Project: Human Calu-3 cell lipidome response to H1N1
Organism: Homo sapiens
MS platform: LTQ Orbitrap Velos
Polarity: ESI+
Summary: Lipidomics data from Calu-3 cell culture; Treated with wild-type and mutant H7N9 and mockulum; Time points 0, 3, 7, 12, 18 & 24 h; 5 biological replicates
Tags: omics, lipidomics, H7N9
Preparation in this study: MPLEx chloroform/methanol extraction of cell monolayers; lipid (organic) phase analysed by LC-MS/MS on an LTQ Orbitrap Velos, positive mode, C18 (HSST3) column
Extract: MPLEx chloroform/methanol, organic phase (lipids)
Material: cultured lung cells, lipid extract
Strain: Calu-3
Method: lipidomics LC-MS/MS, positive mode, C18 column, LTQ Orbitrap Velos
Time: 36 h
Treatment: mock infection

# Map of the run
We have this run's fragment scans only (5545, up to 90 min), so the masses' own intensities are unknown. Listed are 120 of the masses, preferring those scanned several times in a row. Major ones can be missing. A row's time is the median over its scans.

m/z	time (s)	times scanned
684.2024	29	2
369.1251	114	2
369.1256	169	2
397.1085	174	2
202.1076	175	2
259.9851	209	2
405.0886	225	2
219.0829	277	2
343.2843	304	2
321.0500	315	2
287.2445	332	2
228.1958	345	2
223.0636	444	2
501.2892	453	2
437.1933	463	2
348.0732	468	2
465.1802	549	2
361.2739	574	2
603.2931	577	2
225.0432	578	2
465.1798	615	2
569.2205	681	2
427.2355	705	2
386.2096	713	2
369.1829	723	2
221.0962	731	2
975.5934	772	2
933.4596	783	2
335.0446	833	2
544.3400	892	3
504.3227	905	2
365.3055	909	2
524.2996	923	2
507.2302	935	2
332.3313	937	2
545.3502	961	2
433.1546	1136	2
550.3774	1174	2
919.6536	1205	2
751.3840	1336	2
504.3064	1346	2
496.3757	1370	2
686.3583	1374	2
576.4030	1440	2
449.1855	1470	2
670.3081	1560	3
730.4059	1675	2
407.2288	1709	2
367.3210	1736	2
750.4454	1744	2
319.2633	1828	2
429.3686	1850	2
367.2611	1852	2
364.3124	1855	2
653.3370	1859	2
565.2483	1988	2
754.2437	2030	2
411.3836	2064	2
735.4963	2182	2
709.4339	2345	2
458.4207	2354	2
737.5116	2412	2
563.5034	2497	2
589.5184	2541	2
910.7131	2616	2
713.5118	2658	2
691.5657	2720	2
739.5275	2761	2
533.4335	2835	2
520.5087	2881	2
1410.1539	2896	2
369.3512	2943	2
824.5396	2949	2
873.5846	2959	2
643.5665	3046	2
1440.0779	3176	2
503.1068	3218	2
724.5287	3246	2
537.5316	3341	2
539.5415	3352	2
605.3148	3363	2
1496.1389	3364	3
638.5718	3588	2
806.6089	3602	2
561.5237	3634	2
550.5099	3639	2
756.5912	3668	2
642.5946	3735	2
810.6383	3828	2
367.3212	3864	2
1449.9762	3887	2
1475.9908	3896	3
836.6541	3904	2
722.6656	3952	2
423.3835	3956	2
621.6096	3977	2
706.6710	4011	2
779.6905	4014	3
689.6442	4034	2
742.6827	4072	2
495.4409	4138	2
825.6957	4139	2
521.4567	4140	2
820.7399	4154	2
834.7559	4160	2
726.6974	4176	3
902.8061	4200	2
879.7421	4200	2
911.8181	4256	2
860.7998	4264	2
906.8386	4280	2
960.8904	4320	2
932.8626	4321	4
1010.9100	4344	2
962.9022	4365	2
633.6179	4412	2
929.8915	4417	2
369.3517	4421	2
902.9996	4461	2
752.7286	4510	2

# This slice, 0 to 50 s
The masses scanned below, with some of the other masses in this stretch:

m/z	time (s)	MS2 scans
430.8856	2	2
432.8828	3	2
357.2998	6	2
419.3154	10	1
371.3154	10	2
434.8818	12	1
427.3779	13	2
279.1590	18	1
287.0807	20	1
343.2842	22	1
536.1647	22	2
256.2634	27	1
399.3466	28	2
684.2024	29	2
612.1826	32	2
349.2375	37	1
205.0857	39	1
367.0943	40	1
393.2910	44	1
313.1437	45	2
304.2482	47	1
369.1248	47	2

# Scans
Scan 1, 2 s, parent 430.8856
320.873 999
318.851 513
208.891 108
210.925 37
Likely inorganic or metal-containing ion. (p = 0.80)

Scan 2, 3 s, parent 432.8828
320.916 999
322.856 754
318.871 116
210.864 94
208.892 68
Likely inorganic or metal-containing ion. A better scan would help confirm this. (p = 0.78)

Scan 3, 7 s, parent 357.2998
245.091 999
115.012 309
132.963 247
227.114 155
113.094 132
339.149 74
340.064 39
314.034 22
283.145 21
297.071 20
Ion formula probably C21H41O4+. A better scan would help confirm this. Some main peaks are unassigned, so the spectrum may be mixed.

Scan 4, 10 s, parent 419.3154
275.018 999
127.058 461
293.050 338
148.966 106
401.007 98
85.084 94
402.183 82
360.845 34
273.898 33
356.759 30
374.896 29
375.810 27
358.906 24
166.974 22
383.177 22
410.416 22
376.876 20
Ion formula probably C26H43O4+. A better scan would help confirm this. Some main peaks are unassigned, so the spectrum may be mixed.

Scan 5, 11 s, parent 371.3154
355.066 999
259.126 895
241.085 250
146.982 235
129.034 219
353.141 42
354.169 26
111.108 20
Ion formula C22H43O4+; adduct and structure open. A better scan would help confirm this. Some main peaks are unassigned, so the spectrum may be mixed.

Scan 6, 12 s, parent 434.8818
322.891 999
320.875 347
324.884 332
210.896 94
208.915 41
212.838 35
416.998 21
Likely inorganic or metal-containing ion. (p = 0.80)

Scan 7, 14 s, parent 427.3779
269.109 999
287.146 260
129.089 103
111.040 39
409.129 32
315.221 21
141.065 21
Ion formula C26H51O4+; adduct and structure open. A better scan would help confirm this. Some main peaks are unassigned, so the spectrum may be mixed.

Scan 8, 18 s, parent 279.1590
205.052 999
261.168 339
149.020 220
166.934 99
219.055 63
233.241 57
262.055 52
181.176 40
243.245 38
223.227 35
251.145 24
Ion formula C16H23O4+; adduct and structure open. A better scan would help confirm this. Some main peaks are unassigned, so the spectrum may be mixed.

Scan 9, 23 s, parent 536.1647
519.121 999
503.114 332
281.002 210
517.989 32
Likely siloxane background ion. A better scan would help confirm this. (p = 0.93)

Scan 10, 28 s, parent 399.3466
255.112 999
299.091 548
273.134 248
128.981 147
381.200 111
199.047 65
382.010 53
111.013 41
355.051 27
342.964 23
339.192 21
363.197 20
Ion formula C24H47O4+; adduct and structure open. A better scan would help confirm this. Some main peaks are unassigned, so the spectrum may be mixed.

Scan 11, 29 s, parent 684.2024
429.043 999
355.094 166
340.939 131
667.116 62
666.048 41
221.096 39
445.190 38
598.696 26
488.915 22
Likely siloxane background ion. A better scan would help confirm this. (p = 0.93)

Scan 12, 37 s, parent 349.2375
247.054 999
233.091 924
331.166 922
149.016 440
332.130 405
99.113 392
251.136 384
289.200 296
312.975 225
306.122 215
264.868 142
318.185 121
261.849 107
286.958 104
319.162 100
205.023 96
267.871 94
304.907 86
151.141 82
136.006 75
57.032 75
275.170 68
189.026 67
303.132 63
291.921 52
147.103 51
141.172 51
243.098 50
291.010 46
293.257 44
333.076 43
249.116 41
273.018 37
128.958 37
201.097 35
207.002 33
Ion formula probably C21H33O4+. A better scan would help confirm this. Some main peaks are unassigned, so the spectrum may be mixed.

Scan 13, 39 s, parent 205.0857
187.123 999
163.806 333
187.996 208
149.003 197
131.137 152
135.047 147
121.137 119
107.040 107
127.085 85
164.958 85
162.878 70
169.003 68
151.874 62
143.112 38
Ion formula probably C12H13O3+. A better scan would help confirm this. Some main peaks are unassigned, so the spectrum may be mixed.

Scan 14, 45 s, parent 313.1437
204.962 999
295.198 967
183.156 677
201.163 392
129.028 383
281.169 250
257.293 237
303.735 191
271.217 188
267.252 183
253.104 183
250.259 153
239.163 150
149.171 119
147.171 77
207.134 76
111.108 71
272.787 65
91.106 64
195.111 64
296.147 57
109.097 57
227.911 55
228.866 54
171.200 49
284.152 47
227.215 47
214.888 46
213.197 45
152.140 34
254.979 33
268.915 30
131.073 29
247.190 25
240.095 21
Ion formula probably C19H21O4+. A better scan would help confirm this. Some main peaks are unassigned, so the spectrum may be mixed.

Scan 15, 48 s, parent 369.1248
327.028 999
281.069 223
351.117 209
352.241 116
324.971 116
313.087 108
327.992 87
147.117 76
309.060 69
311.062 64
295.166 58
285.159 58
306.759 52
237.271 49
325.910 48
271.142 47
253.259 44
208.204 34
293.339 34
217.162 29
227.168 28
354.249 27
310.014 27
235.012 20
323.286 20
Ion formula probably C21H22O4P+. A better scan would help confirm this. Some main peaks are unassigned, so the spectrum may be mixed.

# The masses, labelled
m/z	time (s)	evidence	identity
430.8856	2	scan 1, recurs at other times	probably an inorganic or metal-containing ion (perhaps background, or a peak's tail)
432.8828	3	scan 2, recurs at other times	probably an inorganic or metal-containing ion (perhaps background, or a peak's tail)
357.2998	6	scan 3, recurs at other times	tentatively C21H41O4+ (the spectrum may be mixed) (perhaps background, or a peak's tail)
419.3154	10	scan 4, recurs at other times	tentatively C26H43O4+ (the spectrum may be mixed) (perhaps background, or a peak's tail)
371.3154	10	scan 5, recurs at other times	probably C22H43O4+ (the spectrum may be mixed) (perhaps background, or a peak's tail)
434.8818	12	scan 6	probably an inorganic or metal-containing ion
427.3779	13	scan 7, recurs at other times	probably C26H51O4+ (the spectrum may be mixed) (perhaps background, or a peak's tail)
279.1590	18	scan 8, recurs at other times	probably C16H23O4+ (the spectrum may be mixed) (perhaps background, or a peak's tail)
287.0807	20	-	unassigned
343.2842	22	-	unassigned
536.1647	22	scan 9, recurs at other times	probably a siloxane background ion (perhaps background, or a peak's tail)
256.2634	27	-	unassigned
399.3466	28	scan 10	probably C24H47O4+ (the spectrum may be mixed)
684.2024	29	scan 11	probably a siloxane background ion
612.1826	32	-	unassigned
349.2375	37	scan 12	tentatively C21H33O4+ (the spectrum may be mixed)
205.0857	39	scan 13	tentatively C12H13O3+ (the spectrum may be mixed)
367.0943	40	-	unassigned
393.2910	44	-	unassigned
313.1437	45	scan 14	tentatively C19H21O4+ (the spectrum may be mixed)
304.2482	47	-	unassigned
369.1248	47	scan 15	tentatively C21H22O4P+ (the spectrum may be mixed)